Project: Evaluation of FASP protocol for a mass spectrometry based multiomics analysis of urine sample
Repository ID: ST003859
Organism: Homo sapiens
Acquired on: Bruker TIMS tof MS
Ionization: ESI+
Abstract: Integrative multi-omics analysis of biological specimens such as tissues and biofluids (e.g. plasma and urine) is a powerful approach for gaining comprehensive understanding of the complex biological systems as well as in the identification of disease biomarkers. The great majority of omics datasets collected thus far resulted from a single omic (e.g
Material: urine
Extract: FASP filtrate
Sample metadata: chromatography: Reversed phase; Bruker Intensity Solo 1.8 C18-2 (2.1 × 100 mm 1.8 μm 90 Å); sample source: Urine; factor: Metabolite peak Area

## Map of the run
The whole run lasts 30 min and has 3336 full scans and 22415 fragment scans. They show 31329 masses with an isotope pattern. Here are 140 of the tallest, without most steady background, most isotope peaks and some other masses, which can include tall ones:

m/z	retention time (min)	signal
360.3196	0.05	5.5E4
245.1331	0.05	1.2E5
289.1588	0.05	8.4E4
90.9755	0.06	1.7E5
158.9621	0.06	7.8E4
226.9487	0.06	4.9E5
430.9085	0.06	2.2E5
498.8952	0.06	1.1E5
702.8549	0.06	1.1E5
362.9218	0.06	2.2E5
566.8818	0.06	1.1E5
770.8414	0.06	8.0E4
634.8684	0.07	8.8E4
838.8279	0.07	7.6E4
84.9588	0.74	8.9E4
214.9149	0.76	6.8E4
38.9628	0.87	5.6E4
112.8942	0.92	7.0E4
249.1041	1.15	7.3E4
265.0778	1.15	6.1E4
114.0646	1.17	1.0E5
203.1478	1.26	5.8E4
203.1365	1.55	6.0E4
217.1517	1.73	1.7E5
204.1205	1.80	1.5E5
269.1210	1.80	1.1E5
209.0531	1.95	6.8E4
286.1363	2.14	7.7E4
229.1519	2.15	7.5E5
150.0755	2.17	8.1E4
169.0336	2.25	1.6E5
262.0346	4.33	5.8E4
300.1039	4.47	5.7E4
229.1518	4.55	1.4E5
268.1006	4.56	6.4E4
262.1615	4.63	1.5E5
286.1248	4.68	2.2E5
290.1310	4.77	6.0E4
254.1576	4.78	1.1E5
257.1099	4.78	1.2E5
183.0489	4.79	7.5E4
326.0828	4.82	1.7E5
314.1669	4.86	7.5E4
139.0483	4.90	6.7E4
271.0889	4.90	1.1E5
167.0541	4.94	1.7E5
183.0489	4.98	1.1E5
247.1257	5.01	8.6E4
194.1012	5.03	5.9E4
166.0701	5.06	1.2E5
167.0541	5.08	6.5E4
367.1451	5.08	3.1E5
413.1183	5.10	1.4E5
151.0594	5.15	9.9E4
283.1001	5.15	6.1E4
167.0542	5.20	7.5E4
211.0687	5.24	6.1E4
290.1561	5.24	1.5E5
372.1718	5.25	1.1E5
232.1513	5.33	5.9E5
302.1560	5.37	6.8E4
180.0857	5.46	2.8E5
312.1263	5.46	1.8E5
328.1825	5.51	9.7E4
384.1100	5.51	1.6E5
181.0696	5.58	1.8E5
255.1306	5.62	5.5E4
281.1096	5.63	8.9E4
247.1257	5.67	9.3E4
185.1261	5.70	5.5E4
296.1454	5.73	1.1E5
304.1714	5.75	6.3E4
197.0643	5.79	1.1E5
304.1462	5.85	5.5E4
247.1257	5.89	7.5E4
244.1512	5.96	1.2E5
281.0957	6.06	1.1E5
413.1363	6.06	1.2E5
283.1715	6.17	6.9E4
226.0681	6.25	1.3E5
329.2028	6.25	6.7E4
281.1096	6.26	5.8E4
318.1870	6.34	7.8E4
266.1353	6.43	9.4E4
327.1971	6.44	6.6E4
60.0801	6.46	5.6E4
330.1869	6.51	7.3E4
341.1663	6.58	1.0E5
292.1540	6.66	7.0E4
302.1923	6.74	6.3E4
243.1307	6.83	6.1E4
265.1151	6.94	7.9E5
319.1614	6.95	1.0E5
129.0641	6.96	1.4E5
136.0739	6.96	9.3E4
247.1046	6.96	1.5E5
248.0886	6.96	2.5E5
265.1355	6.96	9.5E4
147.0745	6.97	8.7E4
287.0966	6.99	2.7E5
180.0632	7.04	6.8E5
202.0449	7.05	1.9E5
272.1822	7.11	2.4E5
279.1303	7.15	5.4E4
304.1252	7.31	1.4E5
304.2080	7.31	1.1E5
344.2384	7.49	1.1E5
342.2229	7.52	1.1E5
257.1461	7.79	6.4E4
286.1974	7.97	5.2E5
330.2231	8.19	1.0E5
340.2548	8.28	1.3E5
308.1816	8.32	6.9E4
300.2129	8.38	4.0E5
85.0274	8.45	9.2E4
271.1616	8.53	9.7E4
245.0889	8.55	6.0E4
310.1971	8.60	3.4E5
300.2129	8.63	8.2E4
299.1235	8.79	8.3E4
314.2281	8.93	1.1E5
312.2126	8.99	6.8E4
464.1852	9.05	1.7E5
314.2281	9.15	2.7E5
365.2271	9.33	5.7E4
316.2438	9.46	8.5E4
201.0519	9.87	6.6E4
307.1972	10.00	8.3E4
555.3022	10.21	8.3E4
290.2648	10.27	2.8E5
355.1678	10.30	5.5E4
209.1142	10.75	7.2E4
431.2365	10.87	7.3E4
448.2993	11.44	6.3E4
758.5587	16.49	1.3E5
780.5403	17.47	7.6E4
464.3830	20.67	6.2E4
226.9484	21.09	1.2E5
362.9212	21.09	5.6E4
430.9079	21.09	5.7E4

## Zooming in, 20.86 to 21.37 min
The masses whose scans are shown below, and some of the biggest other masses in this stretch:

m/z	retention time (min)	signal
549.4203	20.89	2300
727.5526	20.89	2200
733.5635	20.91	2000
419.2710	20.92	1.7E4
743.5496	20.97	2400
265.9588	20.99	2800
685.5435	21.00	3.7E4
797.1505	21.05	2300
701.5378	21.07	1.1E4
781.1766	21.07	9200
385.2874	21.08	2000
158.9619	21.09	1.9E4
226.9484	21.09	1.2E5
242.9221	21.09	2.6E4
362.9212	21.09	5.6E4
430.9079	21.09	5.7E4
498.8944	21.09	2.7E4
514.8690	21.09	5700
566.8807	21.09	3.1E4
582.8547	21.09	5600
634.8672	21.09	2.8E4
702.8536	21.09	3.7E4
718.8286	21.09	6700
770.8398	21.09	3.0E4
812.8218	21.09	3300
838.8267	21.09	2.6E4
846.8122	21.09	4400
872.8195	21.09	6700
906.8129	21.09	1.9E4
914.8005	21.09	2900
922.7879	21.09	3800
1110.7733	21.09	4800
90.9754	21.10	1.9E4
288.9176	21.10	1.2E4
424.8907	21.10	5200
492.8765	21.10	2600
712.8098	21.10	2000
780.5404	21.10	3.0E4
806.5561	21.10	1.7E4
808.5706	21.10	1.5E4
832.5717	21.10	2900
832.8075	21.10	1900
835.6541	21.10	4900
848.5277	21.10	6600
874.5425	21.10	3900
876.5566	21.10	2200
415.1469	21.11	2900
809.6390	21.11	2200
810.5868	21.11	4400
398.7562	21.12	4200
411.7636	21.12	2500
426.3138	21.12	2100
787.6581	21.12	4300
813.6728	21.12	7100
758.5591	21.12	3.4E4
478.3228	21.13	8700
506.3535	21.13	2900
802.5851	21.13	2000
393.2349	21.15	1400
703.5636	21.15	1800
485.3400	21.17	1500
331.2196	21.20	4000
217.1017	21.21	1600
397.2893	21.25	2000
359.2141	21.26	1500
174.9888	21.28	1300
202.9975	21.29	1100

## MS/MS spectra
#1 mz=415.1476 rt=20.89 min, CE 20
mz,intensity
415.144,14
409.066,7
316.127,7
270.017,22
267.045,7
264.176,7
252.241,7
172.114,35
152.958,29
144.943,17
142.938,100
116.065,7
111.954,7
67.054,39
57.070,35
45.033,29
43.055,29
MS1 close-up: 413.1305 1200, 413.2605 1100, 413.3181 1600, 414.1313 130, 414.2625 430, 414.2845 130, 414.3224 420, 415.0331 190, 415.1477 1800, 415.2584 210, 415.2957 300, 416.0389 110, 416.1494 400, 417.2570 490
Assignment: Fragments with one fitting formula: 57.070 C4H9+, 45.033 C2H5O+, 43.055 C3H7+.

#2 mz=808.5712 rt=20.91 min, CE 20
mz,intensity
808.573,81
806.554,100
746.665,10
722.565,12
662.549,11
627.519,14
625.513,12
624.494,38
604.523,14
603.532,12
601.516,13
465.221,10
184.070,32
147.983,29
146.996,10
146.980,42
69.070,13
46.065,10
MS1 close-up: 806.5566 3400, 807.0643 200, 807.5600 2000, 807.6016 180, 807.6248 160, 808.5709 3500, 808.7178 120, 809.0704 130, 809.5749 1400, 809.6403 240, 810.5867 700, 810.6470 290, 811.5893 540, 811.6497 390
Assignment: Ion formula probably C44H84NNaO8P+. Another ion of the same compound would help confirm this. (p = 0.74).
Peak formulas, by exact mass:
  46.065: C2H8N+
  69.070: C5H9+
  146.980: C2H5NaO4P+
  808.573: C44H84NNaO8P+ (precursor)

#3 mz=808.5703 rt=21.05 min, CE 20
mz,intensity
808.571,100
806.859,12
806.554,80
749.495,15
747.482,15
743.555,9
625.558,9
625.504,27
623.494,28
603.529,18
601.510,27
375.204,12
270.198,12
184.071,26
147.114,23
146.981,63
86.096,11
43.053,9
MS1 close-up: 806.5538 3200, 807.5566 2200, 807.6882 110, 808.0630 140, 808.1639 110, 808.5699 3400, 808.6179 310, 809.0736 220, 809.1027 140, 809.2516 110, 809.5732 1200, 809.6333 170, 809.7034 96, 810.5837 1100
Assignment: Ion formula probably C44H84NNaO8P+. Another ion of the same compound would help confirm this. (p = 0.82).
Peak formulas, by exact mass:
  43.053: C3H7+
  86.096: C5H12N+
  146.981: C2H5NaO4P+
  808.571: C44H84NNaO8P+ (precursor)

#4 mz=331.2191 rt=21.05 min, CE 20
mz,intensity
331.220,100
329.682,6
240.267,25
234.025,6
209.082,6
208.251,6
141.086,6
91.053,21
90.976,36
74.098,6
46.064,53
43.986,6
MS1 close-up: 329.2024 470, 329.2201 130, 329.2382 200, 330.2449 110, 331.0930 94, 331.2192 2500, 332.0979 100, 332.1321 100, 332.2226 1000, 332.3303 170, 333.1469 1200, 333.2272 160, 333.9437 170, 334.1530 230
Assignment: Fragments with one fitting formula: 74.098 C4H12N+, 46.064 C2H8N+.

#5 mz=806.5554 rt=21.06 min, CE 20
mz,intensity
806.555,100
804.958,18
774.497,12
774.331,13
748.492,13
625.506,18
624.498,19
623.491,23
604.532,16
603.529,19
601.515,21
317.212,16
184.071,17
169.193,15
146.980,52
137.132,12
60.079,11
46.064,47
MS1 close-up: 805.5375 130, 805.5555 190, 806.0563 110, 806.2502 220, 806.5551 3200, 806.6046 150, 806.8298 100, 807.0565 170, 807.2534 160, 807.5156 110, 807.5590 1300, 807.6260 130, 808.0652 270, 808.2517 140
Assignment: Fragments with one fitting formula: 169.193 C12H25+, 60.079 C3H10N+, 46.064 C2H8N+.

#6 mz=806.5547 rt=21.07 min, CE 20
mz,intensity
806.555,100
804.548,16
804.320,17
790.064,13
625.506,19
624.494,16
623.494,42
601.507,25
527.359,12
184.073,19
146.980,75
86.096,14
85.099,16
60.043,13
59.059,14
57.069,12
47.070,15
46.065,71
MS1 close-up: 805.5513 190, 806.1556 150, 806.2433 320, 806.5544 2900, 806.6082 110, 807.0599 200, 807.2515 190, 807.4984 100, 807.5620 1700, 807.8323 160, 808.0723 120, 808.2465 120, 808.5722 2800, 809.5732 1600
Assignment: Fragments with one fitting formula: 86.096 C5H12N+, 85.099 C6H13+, 60.043 C2H6NO+, 59.059 C2H7N2+, 57.069 C4H9+, 46.065 C2H8N+.

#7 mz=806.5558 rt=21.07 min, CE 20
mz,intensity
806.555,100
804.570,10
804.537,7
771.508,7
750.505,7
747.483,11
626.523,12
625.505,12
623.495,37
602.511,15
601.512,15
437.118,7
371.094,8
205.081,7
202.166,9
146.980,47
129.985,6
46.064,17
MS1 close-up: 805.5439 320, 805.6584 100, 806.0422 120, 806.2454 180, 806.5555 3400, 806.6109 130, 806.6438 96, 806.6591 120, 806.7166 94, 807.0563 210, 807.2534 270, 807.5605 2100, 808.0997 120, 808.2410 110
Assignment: Losses from the precursor: C3H9N to 747.483. Fragments with one fitting formula: 46.064 C2H8N+.

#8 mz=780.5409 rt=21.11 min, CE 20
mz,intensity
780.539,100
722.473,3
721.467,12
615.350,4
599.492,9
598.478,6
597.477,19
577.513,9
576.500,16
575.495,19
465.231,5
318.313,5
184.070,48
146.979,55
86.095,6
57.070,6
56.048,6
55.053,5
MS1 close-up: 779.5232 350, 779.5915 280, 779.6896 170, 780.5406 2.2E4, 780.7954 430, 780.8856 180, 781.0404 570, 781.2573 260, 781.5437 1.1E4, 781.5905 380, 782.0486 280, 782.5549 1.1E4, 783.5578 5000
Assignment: The ion is C42H80NNaO8P+. (p = 0.97). Class: Glycerophospholipids.
Peak formulas, by exact mass:
  55.053: C4H7+
  56.048: C3H6N+
  57.070: C4H9+
  86.095: C5H12N+
  721.467: C39H71NaO8P+ loss of C3H9N

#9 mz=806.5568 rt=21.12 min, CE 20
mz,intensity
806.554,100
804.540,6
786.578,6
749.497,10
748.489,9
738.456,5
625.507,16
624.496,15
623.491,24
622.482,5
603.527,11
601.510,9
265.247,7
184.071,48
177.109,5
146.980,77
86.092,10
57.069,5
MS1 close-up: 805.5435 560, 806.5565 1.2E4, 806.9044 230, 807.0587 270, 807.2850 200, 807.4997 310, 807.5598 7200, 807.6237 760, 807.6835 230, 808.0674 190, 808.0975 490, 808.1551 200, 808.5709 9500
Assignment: Fragments with one fitting formula: 57.069 C4H9+.

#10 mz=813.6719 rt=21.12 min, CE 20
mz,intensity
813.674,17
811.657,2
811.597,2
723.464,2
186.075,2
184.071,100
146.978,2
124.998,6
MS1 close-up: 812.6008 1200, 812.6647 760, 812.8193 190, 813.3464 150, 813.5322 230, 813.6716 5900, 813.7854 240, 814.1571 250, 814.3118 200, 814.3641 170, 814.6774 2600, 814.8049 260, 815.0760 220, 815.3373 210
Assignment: Likely the lipid SM 42:2;O2 (C47H93N2O6P, [M+H]+). (p = 0.75).
Peak formulas, by exact mass:
  184.071: C5H15NO4P+
  813.674: C47H94N2O6P+ (precursor)

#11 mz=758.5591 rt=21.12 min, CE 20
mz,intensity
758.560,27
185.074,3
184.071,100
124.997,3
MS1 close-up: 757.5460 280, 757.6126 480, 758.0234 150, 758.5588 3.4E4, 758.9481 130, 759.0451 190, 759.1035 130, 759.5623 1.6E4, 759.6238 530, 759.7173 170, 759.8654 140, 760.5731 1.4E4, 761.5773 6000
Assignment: Likely the lipid PC 34:2 (C42H80NO8P, [M+H]+). A better scan would help confirm this. (p = 0.88).
Peak formulas, by exact mass:
  184.071: C5H15NO4P+
  758.560: C42H81NO8P+ (precursor)

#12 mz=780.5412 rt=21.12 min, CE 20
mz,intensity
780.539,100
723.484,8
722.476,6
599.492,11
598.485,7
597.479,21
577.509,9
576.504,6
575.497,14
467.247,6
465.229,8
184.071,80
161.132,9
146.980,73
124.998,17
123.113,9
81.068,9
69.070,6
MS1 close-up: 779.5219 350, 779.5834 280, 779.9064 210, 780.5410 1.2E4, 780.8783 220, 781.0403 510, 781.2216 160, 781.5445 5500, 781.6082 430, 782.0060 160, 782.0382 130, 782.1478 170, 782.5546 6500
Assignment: Ion formula probably C42H80NNaO8P+. (p = 0.62). Class: Glycerophospholipids.
Peak formulas, by exact mass:
  69.070: C5H9+
  146.980: C2H5NaO4P+
  161.132: C12H17+
  722.476: C38H70NNaO8P+ loss of C4H10
  723.484: C39H73NaO8P+ loss of C3H7N
  780.539: C42H80NNaO8P+ (precursor)

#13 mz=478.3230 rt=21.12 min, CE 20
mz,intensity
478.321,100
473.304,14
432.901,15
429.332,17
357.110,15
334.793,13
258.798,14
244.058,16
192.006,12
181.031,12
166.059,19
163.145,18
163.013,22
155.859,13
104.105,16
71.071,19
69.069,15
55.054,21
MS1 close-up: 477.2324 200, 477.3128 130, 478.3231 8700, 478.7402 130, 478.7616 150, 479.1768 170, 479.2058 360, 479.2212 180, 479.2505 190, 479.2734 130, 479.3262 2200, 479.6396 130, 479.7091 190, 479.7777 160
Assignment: Fragments with one fitting formula: 104.105 C5H14NO+, 69.069 C5H9+, 55.054 C4H7+.

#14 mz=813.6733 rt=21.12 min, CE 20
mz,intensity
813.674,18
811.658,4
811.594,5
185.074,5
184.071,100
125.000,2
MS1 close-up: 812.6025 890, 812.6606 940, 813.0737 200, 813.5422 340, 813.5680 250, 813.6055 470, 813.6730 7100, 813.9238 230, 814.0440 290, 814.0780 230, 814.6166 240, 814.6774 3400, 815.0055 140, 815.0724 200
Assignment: Likely the lipid SM 42:2;O2 (C47H93N2O6P, [M+H]+). (p = 0.89).
Peak formulas, by exact mass:
  184.071: C5H15NO4P+
  813.674: C47H94N2O6P+ (precursor)

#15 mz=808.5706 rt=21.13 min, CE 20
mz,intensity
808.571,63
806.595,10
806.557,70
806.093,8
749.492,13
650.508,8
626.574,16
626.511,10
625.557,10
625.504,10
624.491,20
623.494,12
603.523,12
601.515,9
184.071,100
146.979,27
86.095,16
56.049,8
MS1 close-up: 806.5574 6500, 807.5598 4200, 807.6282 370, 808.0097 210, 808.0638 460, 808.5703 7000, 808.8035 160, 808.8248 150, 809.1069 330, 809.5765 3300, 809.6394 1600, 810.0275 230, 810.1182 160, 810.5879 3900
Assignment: Ion formula probably C44H84NNaO8P+. Another ion of the same compound would help confirm this. (p = 0.76).
Peak formulas, by exact mass:
  56.049: C3H6N+
  86.095: C5H12N+
  808.571: C44H84NNaO8P+ (precursor)

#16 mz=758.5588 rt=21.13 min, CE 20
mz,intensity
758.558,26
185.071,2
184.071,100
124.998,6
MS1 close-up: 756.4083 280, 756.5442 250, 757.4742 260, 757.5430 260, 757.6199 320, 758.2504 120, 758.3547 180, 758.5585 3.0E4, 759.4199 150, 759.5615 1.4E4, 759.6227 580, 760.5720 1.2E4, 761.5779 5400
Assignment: Likely the lipid PC 34:2 (C42H80NO8P, [M+H]+). A better scan would help confirm this. (p = 0.81).
Peak formulas, by exact mass:
  124.998: C2H6O4P+
  184.071: C5H15NO4P+
  758.558: C42H81NO8P+ (precursor)

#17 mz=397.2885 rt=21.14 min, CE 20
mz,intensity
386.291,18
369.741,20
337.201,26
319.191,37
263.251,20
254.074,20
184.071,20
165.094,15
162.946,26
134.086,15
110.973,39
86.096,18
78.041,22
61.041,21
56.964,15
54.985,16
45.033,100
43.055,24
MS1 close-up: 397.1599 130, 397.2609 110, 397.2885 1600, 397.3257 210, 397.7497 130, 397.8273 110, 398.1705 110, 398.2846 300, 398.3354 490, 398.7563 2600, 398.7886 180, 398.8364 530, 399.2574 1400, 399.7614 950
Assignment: Fragments with one fitting formula: 86.096 C5H12N+, 45.033 C2H5O+, 43.055 C3H7+.

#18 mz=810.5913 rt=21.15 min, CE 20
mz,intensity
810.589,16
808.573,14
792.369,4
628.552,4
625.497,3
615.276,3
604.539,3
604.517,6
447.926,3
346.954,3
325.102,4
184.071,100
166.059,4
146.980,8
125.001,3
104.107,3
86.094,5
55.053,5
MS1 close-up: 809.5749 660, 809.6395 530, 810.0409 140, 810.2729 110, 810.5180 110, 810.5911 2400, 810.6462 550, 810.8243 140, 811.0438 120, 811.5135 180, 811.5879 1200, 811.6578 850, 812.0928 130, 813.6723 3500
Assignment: C46H85NO8P+; most likely C46H84NO8P as [M+H]+. No structure assigned. (p = 0.88). Class: Glycerophospholipids. A better scan would help confirm this.
Peak formulas, by exact mass:
  55.053: C4H7+
  86.094: C5H12N+
  184.071: C5H15NO4P+
  810.589: C46H85NO8P+ (precursor)

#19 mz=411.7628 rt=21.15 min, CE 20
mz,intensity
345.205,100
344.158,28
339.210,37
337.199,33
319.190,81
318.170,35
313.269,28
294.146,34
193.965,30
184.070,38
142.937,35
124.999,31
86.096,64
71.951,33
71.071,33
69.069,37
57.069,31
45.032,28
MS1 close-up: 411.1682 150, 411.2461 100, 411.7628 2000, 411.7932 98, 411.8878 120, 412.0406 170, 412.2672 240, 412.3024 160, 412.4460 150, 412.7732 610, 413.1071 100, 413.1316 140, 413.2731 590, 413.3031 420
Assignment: Fragments with one fitting formula: 86.096 C5H12N+, 69.069 C5H9+, 57.069 C4H9+, 45.032 C2H5O+.

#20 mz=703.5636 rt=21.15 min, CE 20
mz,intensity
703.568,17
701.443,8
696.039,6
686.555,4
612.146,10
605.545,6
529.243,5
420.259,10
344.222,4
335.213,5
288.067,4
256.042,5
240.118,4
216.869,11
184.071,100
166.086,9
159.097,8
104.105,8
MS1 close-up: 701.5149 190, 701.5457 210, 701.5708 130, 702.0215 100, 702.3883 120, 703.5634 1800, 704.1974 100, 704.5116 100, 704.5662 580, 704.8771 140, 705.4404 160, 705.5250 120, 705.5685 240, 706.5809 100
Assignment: A weak lead: SM 34:1;O2, C39H79N2O6P, [M+H]+. (p = 0.55).
Peak formulas, by exact mass:
  104.105: C5H14NO+
  166.086: C9H12NO2+
  184.071: C5H15NO4P+
  703.568: C39H80N2O6P+ (precursor)

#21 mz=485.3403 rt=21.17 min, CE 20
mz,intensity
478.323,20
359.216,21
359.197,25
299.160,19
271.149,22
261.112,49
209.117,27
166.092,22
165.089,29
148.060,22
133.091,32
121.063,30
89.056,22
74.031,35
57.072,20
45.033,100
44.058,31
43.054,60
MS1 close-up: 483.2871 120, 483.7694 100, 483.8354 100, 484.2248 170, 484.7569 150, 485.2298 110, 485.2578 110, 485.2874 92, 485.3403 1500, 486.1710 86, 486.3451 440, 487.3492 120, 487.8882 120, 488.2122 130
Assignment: Fragments with one fitting formula: 45.033 C2H5O+, 43.054 C3H7+.

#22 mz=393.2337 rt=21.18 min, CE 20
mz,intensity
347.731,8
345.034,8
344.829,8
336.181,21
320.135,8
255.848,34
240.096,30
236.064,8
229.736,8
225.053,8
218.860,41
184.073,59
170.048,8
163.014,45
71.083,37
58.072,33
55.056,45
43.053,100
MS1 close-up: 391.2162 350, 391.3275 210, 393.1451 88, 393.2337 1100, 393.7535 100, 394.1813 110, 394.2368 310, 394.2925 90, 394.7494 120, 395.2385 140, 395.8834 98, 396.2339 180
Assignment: Fragments with one fitting formula: 71.083 C5H11+, 43.053 C3H7+.

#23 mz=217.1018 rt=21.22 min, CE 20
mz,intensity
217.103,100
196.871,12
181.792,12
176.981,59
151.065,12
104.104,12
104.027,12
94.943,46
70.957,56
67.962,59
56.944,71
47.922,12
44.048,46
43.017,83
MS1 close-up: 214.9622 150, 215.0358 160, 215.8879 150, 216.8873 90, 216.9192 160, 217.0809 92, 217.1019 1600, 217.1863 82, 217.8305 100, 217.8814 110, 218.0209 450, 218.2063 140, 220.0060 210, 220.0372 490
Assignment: Reads as inorganic or metal-containing ion. A better scan would help confirm this. (p = 0.78)

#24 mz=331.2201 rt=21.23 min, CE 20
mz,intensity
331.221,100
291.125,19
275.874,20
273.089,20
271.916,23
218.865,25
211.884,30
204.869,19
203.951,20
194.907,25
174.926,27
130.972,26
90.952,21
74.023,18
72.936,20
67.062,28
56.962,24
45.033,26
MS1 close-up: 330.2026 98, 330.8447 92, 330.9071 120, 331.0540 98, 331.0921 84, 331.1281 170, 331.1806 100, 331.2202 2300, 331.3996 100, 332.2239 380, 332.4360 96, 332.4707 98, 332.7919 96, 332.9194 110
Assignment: Fragments with one fitting formula: 74.023 C2H4NO2+, 45.033 C2H5O+.

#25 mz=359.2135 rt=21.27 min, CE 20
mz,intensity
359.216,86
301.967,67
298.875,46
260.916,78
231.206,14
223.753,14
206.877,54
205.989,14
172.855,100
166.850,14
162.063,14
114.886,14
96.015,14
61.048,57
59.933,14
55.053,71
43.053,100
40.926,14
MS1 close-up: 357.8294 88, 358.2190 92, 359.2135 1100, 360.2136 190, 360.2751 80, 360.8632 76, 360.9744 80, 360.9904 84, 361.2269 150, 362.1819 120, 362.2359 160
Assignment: Fragments with one fitting formula: 55.053 C4H7+, 43.053 C3H7+.

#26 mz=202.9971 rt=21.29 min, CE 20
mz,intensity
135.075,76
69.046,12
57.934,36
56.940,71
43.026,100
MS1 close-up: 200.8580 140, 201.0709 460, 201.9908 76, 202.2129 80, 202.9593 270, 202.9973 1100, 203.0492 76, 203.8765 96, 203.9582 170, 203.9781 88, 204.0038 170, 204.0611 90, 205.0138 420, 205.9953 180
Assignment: Reads as inorganic or metal-containing ion. A better scan would help confirm this. (p = 0.78)

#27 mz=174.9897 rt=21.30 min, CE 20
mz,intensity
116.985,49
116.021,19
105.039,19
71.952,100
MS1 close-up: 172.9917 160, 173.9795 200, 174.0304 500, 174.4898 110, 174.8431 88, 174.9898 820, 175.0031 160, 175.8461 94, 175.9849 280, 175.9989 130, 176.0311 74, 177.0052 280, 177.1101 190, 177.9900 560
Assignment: Reads as inorganic or metal-containing ion. (p = 0.65)

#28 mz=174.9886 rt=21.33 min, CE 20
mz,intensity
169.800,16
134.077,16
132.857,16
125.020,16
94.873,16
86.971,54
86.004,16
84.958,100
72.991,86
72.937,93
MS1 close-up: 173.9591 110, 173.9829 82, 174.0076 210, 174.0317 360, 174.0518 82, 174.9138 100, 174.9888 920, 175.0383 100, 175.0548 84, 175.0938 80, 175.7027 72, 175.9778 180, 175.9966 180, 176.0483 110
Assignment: Reads as inorganic or metal-containing ion. (p = 0.65)

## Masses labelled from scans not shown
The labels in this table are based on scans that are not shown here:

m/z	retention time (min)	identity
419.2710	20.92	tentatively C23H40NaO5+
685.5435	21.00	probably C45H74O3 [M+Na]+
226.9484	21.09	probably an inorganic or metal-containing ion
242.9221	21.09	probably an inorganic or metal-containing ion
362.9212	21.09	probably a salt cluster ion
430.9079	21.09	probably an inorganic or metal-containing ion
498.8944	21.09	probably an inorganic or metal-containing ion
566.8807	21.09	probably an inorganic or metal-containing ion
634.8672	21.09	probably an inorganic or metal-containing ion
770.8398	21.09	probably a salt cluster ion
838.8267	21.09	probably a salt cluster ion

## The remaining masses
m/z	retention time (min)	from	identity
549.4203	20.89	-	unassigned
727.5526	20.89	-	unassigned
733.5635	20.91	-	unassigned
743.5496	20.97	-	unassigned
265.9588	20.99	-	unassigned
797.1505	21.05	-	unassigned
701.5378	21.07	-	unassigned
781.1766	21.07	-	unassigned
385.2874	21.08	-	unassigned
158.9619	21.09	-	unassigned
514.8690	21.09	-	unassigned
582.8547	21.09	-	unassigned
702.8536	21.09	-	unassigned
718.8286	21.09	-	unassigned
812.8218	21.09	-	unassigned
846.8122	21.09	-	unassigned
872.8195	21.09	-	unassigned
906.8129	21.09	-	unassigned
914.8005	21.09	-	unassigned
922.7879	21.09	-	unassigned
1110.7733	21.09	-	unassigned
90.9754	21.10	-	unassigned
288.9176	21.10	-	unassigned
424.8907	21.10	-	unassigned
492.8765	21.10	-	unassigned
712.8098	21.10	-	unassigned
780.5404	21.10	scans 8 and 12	C42H80NNaO8P+
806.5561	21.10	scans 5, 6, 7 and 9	unassigned
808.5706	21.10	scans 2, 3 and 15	tentatively C44H84NNaO8P+
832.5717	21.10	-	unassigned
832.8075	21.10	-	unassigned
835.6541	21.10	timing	probably [M+Na]+ of the molecule that gives 813.6728 (likely SM 42:2;O2)
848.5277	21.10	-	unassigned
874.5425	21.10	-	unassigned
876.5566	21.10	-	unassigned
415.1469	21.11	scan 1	unassigned
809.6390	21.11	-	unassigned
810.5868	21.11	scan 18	probably C46H84NO8P [M+H]+
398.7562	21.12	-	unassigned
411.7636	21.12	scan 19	unassigned
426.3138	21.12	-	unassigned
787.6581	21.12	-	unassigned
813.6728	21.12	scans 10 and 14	likely SM 42:2;O2, C47H93N2O6P [M+H]+
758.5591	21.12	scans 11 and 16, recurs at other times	likely PC 34:2, C42H80NO8P [M+H]+ (perhaps background, or a peak's tail)
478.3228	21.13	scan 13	unassigned
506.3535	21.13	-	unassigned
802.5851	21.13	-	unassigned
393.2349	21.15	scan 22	unassigned
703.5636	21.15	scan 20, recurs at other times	tentatively SM 34:1;O2, C39H79N2O6P [M+H]+ (perhaps background, or a peak's tail)
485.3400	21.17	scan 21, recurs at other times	unassigned (perhaps background, or a peak's tail)
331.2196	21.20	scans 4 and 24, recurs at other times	unassigned (perhaps background, or a peak's tail)
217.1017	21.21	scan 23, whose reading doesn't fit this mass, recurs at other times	unassigned (perhaps background, or a peak's tail)
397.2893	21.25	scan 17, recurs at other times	unassigned (perhaps background, or a peak's tail)
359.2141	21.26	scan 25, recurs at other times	unassigned (perhaps background, or a peak's tail)
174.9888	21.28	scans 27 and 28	probably an inorganic or metal-containing ion
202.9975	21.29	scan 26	probably an inorganic or metal-containing ion

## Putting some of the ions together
- At 21.12 min, 2 masses probably come from one molecule, likely SM 42:2;O2 (C47H93N2O6P): 813.6728 [M+H]+ and 835.6541 [M+Na]+.